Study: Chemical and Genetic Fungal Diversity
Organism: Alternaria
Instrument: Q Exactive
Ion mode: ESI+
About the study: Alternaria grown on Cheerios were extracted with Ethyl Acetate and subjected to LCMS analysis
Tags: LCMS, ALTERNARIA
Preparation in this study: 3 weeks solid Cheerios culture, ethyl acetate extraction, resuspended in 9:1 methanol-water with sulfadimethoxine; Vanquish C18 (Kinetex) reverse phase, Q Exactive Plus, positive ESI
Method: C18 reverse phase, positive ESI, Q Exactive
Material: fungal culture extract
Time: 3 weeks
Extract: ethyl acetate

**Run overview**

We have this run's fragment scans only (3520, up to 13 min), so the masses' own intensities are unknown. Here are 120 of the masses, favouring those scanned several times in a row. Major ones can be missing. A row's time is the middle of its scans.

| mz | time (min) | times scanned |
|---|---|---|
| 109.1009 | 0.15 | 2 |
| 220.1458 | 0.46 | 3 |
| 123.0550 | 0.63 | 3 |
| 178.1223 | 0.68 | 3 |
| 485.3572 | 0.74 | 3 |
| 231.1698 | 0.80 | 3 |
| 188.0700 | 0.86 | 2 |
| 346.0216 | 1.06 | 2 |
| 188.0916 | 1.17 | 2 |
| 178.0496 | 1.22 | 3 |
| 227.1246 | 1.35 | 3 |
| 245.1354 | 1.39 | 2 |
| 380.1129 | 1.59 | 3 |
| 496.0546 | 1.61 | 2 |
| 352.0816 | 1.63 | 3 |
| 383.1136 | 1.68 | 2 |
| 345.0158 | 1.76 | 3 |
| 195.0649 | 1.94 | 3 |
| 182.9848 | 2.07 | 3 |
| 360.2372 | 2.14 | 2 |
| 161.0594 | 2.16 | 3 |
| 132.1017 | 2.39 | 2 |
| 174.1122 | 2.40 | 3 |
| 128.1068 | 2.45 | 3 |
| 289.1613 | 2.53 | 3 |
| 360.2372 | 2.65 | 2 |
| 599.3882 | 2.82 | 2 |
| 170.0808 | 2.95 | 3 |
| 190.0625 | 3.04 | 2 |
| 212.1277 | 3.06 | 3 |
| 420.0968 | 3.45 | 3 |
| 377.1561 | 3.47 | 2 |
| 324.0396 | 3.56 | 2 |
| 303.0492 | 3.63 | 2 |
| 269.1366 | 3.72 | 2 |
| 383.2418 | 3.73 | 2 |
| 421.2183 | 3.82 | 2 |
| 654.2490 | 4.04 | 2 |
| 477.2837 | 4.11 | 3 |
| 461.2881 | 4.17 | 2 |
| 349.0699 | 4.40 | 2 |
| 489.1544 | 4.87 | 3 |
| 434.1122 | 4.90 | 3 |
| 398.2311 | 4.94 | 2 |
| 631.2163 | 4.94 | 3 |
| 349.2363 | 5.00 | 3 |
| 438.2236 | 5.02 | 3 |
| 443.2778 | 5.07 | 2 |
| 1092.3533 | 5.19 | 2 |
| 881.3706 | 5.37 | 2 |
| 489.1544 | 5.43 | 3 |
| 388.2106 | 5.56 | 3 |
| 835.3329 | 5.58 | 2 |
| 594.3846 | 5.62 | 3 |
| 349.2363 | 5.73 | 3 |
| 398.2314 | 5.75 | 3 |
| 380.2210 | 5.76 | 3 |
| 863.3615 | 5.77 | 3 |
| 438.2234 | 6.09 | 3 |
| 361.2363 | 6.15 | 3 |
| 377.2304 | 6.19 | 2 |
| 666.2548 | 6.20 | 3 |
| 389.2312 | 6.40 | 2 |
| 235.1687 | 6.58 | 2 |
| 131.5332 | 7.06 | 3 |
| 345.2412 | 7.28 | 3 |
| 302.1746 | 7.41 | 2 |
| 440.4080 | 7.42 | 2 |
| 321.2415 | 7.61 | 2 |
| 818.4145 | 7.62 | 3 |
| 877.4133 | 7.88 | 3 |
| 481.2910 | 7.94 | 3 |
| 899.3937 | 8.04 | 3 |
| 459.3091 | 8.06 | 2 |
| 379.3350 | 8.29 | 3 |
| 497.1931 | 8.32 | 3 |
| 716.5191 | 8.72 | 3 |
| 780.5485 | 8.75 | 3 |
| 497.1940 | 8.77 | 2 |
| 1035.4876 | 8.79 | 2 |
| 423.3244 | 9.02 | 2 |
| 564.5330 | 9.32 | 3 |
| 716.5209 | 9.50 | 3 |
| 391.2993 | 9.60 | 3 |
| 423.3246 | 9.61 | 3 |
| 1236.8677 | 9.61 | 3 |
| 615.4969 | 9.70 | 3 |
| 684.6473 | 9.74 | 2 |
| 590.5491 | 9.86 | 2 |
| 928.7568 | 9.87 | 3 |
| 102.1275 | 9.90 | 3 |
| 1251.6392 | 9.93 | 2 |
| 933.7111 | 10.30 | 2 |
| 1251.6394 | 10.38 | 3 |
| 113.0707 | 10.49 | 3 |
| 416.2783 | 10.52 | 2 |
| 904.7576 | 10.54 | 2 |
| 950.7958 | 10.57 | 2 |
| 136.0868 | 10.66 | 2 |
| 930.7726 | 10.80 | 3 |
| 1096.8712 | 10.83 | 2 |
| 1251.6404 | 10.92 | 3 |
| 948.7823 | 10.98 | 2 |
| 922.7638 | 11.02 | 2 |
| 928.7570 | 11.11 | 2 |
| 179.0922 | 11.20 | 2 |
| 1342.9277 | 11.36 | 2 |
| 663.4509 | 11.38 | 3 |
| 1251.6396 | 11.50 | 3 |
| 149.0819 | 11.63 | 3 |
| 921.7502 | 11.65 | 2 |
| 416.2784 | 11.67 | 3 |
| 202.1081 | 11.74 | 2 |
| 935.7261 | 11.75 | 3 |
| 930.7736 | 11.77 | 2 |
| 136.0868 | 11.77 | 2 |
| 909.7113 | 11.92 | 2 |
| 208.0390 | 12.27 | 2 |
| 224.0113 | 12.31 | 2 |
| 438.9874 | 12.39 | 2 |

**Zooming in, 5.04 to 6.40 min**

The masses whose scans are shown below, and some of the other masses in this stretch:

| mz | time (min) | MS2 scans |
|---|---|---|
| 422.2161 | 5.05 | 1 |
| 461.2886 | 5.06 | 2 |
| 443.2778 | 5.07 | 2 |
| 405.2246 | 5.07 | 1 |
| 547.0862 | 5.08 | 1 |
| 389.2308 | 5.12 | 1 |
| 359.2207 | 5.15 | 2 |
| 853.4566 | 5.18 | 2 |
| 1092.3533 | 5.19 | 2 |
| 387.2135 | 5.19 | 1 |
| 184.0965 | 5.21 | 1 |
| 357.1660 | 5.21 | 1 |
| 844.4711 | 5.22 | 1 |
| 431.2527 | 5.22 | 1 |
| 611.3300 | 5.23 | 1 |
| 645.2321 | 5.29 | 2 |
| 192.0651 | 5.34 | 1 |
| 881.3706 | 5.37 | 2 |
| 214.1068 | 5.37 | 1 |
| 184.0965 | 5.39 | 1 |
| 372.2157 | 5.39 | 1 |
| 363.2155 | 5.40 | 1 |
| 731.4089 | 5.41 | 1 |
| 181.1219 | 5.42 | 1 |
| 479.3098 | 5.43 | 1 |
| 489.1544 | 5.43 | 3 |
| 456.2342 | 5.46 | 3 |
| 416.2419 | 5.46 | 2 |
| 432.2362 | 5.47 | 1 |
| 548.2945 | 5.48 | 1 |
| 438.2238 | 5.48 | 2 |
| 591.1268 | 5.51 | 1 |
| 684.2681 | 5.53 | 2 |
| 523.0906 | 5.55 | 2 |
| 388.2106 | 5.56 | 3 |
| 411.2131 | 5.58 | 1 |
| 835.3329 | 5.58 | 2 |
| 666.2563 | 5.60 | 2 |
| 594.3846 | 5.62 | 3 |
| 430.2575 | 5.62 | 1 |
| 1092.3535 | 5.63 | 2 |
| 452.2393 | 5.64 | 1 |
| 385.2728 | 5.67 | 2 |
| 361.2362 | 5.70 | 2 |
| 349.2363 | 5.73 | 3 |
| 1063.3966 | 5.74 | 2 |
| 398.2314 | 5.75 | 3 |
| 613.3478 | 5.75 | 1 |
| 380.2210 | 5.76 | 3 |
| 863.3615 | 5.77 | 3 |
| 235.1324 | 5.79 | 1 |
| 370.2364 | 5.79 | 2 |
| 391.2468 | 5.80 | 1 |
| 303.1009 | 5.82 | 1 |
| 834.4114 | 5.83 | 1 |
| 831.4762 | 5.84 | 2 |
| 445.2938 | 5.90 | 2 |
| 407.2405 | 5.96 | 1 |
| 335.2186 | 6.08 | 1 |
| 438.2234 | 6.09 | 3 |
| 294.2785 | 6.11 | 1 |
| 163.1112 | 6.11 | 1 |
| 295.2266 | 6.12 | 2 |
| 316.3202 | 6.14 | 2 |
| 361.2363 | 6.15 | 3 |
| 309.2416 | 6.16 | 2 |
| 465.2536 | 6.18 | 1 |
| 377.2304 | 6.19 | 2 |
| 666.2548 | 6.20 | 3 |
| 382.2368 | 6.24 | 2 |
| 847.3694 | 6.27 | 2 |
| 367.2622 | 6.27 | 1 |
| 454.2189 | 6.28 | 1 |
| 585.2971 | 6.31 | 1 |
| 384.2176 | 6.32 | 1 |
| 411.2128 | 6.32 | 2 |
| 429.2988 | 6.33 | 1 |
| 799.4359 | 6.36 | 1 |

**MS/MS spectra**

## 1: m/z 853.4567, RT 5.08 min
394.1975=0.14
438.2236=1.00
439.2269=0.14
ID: Ion formula probably C48H66N2NaO10+. This ion alone may not settle the call.
Peaks:
  394.1975: C22H29NNaO4+
  438.2236: C24H33NNaO5+

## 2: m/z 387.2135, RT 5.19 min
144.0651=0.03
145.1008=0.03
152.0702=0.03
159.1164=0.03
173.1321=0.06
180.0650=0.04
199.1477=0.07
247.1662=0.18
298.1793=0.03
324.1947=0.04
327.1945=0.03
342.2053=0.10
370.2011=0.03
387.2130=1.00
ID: Likely formula C21H32O5 ([M+Na]+, ion C21H32NaO5+).
Peaks:
  145.1008: C11H13+
  159.1164: C12H15+
  173.1321: C13H17+
  199.1477: C15H19+
  247.1662: C14H24NaO2+
  327.1945: C21H27O3+
  387.2130: precursor

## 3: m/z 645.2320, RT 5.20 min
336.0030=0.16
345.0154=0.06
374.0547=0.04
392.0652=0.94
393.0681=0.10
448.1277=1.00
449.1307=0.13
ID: Ion formula probably C33H39O13+. What was isolated is the M+2 isotope of that ion.

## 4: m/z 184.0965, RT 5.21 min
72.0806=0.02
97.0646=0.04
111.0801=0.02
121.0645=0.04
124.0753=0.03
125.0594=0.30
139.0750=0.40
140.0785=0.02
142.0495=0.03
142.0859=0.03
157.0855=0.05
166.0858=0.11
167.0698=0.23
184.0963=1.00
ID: Likely formula C9H13NO3 ([M+H]+, ion C9H14NO3+).
Peaks:
  72.0806: C4H10N+
  97.0646: C6H9O+ (loss of C3H5NO2)
  111.0801: C7H11O+ (loss of C2H3NO2)
  121.0645: C8H9O+ (loss of CH5NO2)
  124.0753: C7H10NO+ (loss of C2H4O2)
  125.0594: C7H9O2+ (loss of C2H5NO)
  139.0750: C8H11O2+ (loss of CH3NO)
  142.0495: C6H8NO3+ (loss of C3H6)
  142.0859: C7H12NO2+ (loss of C2H2O)
  157.0855: C8H13O3+ (loss of HCN)
  166.0858: C9H12NO2+ (loss of H2O)
  167.0698: C9H11O3+ (loss of NH3)
  184.0963: precursor
Candidates for C9H13NO3 [M+H]+, with the chance of each:
  3-Aipta, CC(=O)C1=C(O)C(C(C)C)NC1=O, p=15%
  something else, p=85%

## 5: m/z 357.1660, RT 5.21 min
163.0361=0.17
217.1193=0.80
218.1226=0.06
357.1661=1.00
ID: Likely formula C19H26O5 ([M+Na]+, ion C19H26NaO5+).
Peaks:
  163.0361: C7H8NaO3+
  217.1193: C12H18NaO2+
  357.1661: precursor

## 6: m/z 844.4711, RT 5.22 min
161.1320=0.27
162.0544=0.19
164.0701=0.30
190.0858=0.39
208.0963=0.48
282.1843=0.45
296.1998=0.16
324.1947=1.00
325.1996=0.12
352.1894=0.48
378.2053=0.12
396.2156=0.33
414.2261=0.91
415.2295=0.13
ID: Ion formula probably C48H66N3O10+. This ion alone may not settle the call.
Peaks:
  161.1320: C12H17+
  162.0544: C9H8NO2+
  164.0701: C9H10NO2+
  190.0858: C11H12NO2+
  208.0963: C11H14NO3+
  282.1843: C19H24NO+
  296.1998: C20H26NO+
  324.1947: C21H26NO2+
  352.1894: C22H26NO3+
  378.2053: C24H28NO3+
  396.2156: C24H30NO4+
  414.2261: C24H32NO5+

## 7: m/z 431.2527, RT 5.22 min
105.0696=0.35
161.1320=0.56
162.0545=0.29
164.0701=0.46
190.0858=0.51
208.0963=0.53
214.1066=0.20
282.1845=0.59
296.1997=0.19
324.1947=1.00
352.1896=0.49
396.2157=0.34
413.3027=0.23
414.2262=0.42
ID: Likely formula C24H31NO5 ([M+NH4]+, ion C24H35N2O5+).
Peaks:
  105.0696: C8H9+
  161.1320: C12H17+
  162.0545: C9H8NO2+
  164.0701: C9H10NO2+
  190.0858: C11H12NO2+
  208.0963: C11H14NO3+
  214.1066: C10H16NO4+
  282.1845: C19H24NO+
  296.1997: C20H26NO+
  324.1947: C21H26NO2+
  352.1896: C22H26NO3+
  396.2157: C24H30NO4+ (loss of H2O + NH3)
  414.2262: C24H32NO5+ (loss of NH3)

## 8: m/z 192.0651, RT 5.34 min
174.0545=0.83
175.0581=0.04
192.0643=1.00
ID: Ion formula C10H10NO3+; adduct and structure open.
Peaks:
  174.0545: C10H8NO2+ (loss of H2O)
  192.0643: precursor

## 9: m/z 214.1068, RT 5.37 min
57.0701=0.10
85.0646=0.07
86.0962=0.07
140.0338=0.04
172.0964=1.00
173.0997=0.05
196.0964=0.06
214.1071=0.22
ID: Ion formula C10H16NO4+; adduct and structure open.
Peaks:
  57.0701: C4H9+
  85.0646: C5H9O+
  86.0962: C5H12N+
  140.0338: C6H6NO3+ (loss of C4H10O)
  172.0964: C8H14NO3+ (loss of C2H2O)
  196.0964: C10H14NO3+ (loss of H2O)
  214.1071: precursor

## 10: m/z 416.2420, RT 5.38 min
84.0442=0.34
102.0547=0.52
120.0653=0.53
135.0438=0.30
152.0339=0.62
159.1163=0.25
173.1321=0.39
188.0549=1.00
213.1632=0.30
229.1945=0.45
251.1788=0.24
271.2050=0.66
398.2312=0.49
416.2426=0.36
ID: Ion formula C24H34NO5+; adduct and structure open.
Peaks:
  84.0442: C4H6NO+
  102.0547: C4H8NO2+
  120.0653: C4H10NO3+
  135.0438: C8H7O2+
  152.0339: C7H6NO3+
  159.1163: C12H15+
  173.1321: C13H17+
  188.0549: C7H10NO5+
  213.1632: C16H21+
  229.1945: C17H25+
  251.1788: C19H23+
  271.2050: C19H27O+
  398.2312: C24H32NO4+ (loss of H2O)
  416.2426: precursor

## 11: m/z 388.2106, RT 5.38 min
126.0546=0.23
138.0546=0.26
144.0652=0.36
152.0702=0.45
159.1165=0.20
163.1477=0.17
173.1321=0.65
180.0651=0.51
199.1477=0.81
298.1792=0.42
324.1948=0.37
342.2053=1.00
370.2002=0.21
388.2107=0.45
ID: Ion formula C22H30NO5+; adduct and structure open.
Peaks:
  126.0546: C6H8NO2+
  138.0546: C7H8NO2+
  144.0652: C6H10NO3+
  152.0702: C8H10NO2+
  159.1165: C12H15+
  163.1477: C12H19+
  173.1321: C13H17+
  180.0651: C9H10NO3+
  199.1477: C15H19+
  298.1792: C19H24NO2+ (loss of C3H6O3)
  324.1948: C21H26NO2+ (loss of CH2O2 + H2O)
  342.2053: C21H28NO3+ (loss of CH2O2)
  370.2002: C22H28NO4+ (loss of H2O)
  388.2107: precursor

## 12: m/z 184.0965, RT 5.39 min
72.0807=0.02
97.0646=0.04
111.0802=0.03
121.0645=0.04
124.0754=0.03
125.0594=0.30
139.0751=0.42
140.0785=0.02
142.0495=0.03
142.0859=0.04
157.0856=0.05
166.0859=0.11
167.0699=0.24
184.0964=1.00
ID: Likely formula C9H13NO3 ([M+H]+, ion C9H14NO3+).
Peaks:
  72.0807: C4H10N+
  97.0646: C6H9O+ (loss of C3H5NO2)
  111.0802: C7H11O+ (loss of C2H3NO2)
  121.0645: C8H9O+ (loss of CH5NO2)
  124.0754: C7H10NO+ (loss of C2H4O2)
  125.0594: C7H9O2+ (loss of C2H5NO)
  139.0751: C8H11O2+ (loss of CH3NO)
  142.0495: C6H8NO3+ (loss of C3H6)
  142.0859: C7H12NO2+ (loss of C2H2O)
  157.0856: C8H13O3+ (loss of HCN)
  166.0859: C9H12NO2+ (loss of H2O)
  167.0699: C9H11O3+ (loss of NH3)
  184.0964: precursor
Candidates for C9H13NO3 [M+H]+, with the chance of each:
  3-Aipta, CC(=O)C1=C(O)C(C(C)C)NC1=O, p=15%
  something else, p=85%

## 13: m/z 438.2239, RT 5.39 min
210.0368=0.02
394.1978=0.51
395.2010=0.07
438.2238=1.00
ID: Likely formula C24H33NO5 ([M+Na]+, ion C24H33NNaO5+).
Peaks:
  210.0368: C7H9NNaO5+
  394.1978: C22H29NNaO4+ (loss of C2H4O)
  438.2238: precursor

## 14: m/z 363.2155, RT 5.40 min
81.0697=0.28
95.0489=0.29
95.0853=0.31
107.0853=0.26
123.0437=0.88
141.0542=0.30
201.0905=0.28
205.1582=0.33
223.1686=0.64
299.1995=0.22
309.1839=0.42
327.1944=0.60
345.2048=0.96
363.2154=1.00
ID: Ion formula C21H31O5+; adduct and structure open. Likely class: Prenol lipids.
Peaks:
  81.0697: C6H9+
  95.0489: C6H7O+
  95.0853: C7H11+
  107.0853: C8H11+
  123.0437: C7H7O2+
  141.0542: C7H9O3+
  201.0905: C13H13O2+
  205.1582: C14H21O+
  223.1686: C14H23O2+
  299.1995: C20H27O2+ (loss of CH2O2 + H2O)
  309.1839: C21H25O2+ (loss of 3 H2O)
  327.1944: C21H27O3+ (loss of 2 H2O)
  345.2048: C21H29O4+ (loss of H2O)
  363.2154: precursor

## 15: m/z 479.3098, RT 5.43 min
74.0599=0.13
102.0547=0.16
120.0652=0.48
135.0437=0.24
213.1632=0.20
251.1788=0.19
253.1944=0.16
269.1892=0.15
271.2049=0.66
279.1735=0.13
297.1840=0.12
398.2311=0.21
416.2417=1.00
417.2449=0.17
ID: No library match. Formula candidates: C26H43N2O6+, score 0.31. By mass alone: 120.0652 C4H10NO3+, 102.0547 C4H8NO2+, 74.0599 C3H8NO+.

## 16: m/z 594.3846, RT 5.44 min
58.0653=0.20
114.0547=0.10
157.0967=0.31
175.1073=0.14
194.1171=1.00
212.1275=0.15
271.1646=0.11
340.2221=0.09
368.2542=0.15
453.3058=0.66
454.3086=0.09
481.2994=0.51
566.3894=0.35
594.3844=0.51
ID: Likely formula C30H51N5O7 ([M+H]+, ion C30H52N5O7+). Likely class: Peptidomimetics.
Peaks:
  58.0653: C3H8N+
  114.0547: C5H8NO2+
  157.0967: C7H13N2O2+
  175.1073: C7H15N2O3+
  194.1171: C11H16NO2+
  212.1275: C11H18NO3+
  271.1646: C13H23N2O4+
  340.2221: C17H30N3O4+
  368.2542: C19H34N3O4+
  453.3058: C23H41N4O5+
  481.2994: C24H41N4O6+
  566.3894: C29H52N5O6+ (loss of CO)
  594.3844: precursor
Candidates for C30H51N5O7 [M+H]+, with the chance of each:
  Destruxin B, CCC(C)C1N=C(O)C2CCCN2C(=O)C(CC(C)C)OC(=O)CCN=C(O)C(C)N(C)C(=O)C(C(C)C)N(C)C1=O, p=11%
  Bursaphelocide-B, CCC(C)C1N=C(O)C2CCCN2C(=O)C(C(C)CC)OC(=O)CCN=C(O)C(C)N(C)C(=O)C(C(C)C)N(C)C1=O, p=4%
  something else, p=85%

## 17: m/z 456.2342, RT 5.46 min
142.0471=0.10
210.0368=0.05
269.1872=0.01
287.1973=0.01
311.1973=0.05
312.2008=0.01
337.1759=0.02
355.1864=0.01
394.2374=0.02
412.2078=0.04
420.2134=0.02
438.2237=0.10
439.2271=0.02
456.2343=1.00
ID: Likely formula C24H35NO6 ([M+Na]+, ion C24H35NNaO6+).
Peaks:
  142.0471: C4H9NNaO3+
  210.0368: C7H9NNaO5+
  269.1872: C17H26NaO+
  287.1973: C17H28NaO2+
  311.1973: C19H28NaO2+
  337.1759: C20H26NaO3+
  355.1864: C20H28NaO4+
  412.2078: C22H31NNaO5+ (loss of C2H4O)
  438.2237: C24H33NNaO5+ (loss of H2O)
  456.2343: precursor

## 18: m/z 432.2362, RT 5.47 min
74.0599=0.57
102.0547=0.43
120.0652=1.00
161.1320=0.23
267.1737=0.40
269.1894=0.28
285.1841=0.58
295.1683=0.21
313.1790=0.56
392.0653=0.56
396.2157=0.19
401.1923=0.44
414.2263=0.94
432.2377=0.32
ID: Ion formula C24H34NO6+; adduct and structure open.
Peaks:
  74.0599: C3H8NO+
  102.0547: C4H8NO2+
  120.0652: C4H10NO3+
  161.1320: C12H17+
  267.1737: C19H23O+
  269.1894: C19H25O+
  285.1841: C19H25O2+
  295.1683: C20H23O2+
  313.1790: C20H25O3+
  396.2157: C24H30NO4+ (loss of 2 H2O)
  414.2263: C24H32NO5+ (loss of H2O)
  432.2377: precursor

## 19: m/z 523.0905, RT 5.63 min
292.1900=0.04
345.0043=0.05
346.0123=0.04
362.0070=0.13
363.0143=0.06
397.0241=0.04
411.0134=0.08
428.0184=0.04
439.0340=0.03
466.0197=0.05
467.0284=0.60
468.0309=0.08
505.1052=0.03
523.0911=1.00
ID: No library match. Formula candidates: C24H19N4O8S+, score 0.08. Neutral losses: C4H8 to 467.0284.

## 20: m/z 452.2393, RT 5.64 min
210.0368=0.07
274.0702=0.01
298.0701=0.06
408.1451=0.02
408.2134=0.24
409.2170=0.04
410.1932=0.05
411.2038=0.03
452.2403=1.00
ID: Likely formula C25H35NO5 ([M+Na]+, ion C25H35NNaO5+). This ion alone may not settle the call.
Peaks:
  210.0368: C7H9NNaO5+
  274.0702: C14H12NO5+
  408.2134: C23H31NNaO4+ (loss of C2H4O)
  410.1932: C22H29NNaO5+ (loss of C3H6)
  452.2403: precursor

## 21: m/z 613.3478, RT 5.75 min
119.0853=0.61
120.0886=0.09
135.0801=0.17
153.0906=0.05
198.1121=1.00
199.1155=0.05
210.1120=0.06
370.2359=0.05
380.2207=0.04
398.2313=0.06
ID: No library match. Formula candidates: C34H49N2O8+, score 0.14. By mass alone: 135.0801 C9H11O+, 119.0853 C9H11+.

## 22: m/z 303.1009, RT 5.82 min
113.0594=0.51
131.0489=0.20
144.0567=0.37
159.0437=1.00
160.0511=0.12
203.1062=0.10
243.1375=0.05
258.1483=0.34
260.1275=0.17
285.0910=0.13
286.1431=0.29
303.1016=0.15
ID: Likely formula C20H14O3 ([M+H]+, ion C20H15O3+).
Peaks:
  131.0489: C9H7O+
  144.0567: C10H8O+•
  159.0437: C10H7O2+
  160.0511: C10H8O2+•
  285.0910: C20H13O2+ (loss of H2O)
  303.1016: precursor

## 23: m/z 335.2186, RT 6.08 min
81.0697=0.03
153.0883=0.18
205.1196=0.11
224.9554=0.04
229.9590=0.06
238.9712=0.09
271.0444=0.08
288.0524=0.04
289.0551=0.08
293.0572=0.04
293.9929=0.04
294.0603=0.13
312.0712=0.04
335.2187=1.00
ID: Likely formula C18H32O4 ([M+Na]+, ion C18H32NaO4+).

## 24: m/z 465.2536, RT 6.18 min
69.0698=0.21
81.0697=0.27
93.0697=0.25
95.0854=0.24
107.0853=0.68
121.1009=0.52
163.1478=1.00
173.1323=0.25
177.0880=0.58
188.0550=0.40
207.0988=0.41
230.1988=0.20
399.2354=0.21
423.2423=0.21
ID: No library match. Formula: undetermined. Neutral losses: C2H2O to 423.2423. By mass alone: 173.1323 C13H17+, 163.1478 C12H19+, 121.1009 C9H13+, 107.0853 C8H11+, 95.0854 C7H11+, 93.0697 C7H9+, 81.0697 C6H9+, 69.0698 C5H9+.

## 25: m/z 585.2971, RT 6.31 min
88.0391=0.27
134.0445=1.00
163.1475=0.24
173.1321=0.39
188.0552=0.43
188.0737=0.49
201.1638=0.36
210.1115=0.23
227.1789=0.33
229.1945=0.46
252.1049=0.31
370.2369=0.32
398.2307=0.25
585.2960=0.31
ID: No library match. Formula candidates: C32H45N2O6S+, score 0.21. By mass alone: 173.1321 C13H17+, 163.1475 C12H19+, 88.0391 C3H6NO2+.

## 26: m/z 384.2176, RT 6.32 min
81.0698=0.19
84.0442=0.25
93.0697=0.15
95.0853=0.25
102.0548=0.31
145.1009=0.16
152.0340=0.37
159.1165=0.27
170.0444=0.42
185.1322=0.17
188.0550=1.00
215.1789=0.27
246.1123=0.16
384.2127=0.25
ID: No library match. Formula: undetermined. By mass alone: 170.0444 C7H8NO4+, 159.1165 C12H15+, 145.1009 C11H13+, 102.0548 C4H8NO2+, 95.0853 C7H11+, 93.0697 C7H9+, 84.0442 C4H6NO+, 81.0698 C6H9+. Commonly read as 84.0442 (glutamate or glutamine fragment), though other structures fit.

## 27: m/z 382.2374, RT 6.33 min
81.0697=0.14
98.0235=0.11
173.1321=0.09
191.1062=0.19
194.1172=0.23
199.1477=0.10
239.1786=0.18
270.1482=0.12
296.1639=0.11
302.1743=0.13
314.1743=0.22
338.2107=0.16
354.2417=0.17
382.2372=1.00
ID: Ion formula probably C24H32NO3+.
Peaks:
  81.0697: C6H9+
  98.0235: C4H4NO2+
  173.1321: C13H17+
  191.1062: C12H15O2+
  194.1172: C11H16NO2+
  199.1477: C15H19+
  239.1786: C18H23+
  270.1482: C17H20NO2+
  296.1639: C19H22NO2+ (loss of C5H10O)
  302.1743: C18H24NO3+ (loss of C6H8)
  314.1743: C19H24NO3+ (loss of C5H8)
  338.2107: C22H28NO2+ (loss of C2H4O)
  354.2417: C23H32NO2+ (loss of CO)
  382.2372: precursor

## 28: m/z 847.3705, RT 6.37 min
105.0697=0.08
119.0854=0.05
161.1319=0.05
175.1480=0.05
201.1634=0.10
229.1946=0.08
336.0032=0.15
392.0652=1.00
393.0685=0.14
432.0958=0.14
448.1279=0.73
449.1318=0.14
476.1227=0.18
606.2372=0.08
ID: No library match. Formula: undetermined. By mass alone: 119.0854 C9H11+, 105.0697 C8H9+.

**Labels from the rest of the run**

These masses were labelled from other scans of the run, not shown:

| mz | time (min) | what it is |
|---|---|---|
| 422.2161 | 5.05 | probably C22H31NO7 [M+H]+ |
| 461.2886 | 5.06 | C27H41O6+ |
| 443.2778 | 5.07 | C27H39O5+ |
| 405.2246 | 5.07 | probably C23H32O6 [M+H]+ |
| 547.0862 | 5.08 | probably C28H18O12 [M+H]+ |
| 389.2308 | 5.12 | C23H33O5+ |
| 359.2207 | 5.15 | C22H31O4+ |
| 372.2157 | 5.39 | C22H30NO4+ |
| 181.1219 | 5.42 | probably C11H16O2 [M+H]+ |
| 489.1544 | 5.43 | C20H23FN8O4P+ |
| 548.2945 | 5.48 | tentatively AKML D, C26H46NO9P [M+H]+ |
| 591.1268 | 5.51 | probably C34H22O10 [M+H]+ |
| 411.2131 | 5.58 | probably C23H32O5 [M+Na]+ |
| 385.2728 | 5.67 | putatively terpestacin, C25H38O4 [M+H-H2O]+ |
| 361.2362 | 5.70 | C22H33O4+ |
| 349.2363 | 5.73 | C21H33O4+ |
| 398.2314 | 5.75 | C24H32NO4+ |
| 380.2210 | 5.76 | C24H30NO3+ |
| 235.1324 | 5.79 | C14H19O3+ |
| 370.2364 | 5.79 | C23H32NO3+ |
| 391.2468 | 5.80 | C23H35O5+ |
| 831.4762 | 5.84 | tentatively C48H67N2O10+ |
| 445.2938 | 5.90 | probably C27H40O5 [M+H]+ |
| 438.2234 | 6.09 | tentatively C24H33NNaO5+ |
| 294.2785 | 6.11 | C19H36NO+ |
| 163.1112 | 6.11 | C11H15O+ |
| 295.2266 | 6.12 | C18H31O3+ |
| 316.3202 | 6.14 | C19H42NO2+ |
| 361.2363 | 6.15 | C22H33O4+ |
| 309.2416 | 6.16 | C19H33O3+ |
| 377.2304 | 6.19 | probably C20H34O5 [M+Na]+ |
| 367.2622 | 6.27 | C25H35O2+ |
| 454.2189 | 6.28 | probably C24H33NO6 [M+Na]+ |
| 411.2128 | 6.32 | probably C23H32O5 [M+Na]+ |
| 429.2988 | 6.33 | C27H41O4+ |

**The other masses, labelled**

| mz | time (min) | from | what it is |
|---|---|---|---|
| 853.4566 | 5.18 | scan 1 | tentatively C48H66N2NaO10+ |
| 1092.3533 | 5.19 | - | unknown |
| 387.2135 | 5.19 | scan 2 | probably C21H32O5 [M+Na]+ |
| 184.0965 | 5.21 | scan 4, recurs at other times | probably C9H13NO3 [M+H]+ (perhaps background, or a peak's tail) |
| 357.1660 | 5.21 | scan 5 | probably C19H26O5 [M+Na]+ |
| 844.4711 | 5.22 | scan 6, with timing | probably [2M+NH4]+ of the molecule that gives 431.2527 (C24H31NO5) |
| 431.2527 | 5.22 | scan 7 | probably C24H31NO5 [M+NH4]+ |
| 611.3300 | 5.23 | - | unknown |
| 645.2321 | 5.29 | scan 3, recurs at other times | perhaps an isotope peak of C33H39O13+ (perhaps background, or a peak's tail) |
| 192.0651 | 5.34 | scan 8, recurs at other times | C10H10NO3+ (perhaps background, or a peak's tail) |
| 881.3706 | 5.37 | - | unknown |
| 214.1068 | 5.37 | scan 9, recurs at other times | C10H16NO4+ (perhaps background, or a peak's tail) |
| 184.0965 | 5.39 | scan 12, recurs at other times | probably C9H13NO3 [M+H]+ (perhaps background, or a peak's tail) |
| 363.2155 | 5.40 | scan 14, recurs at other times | C21H31O5+ (perhaps background, or a peak's tail) |
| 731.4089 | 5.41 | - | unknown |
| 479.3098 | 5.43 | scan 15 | unknown |
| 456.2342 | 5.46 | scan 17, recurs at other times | probably C24H35NO6 [M+Na]+ (perhaps background, or a peak's tail) |
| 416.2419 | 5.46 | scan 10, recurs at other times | C24H34NO5+ (perhaps background, or a peak's tail) |
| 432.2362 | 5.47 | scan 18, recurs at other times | C24H34NO6+ (perhaps background, or a peak's tail) |
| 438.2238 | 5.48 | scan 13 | probably C24H33NO5 [M+Na]+ |
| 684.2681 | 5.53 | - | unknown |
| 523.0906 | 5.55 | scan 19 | unknown |
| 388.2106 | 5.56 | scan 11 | C22H30NO5+ |
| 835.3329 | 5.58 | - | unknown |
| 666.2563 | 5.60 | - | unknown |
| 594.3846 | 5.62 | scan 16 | probably C30H51N5O7 [M+H]+ |
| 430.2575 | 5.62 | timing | probably [M+H]+ of the molecule that gives 452.2393 (C25H35NO5) |
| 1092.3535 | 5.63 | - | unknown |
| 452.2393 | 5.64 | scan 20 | probably C25H35NO5 [M+Na]+ |
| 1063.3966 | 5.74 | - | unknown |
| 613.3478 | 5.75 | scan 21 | unknown |
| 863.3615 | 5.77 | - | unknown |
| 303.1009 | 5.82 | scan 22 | probably C20H14O3 [M+H]+ |
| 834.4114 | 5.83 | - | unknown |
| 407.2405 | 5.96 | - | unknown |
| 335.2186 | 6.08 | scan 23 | probably C18H32O4 [M+Na]+ |
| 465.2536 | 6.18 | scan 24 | unknown |
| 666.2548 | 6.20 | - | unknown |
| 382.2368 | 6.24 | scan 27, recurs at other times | tentatively C24H32NO3+ (perhaps background, or a peak's tail) |
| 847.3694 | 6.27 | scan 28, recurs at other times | unknown (perhaps background, or a peak's tail) |
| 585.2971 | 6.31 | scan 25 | unknown |
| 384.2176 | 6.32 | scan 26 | unknown |
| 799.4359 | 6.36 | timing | probably [2M+Na]+ of the molecule that gives 411.2128 (C23H32O5) |

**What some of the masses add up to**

- At 5.22 min, 2 masses probably come from one molecule, C24H31NO5: 431.2527 [M+NH4]+ and 844.4711 [2M+NH4]+.
- At 5.64 min, 2 masses probably come from one molecule, C25H35NO5: 452.2393 [M+Na]+ and 430.2575 [M+H]+.
- At 6.32 min, 2 masses probably come from one molecule, C23H32O5: 411.2128 [M+Na]+ and 799.4359 [2M+Na]+.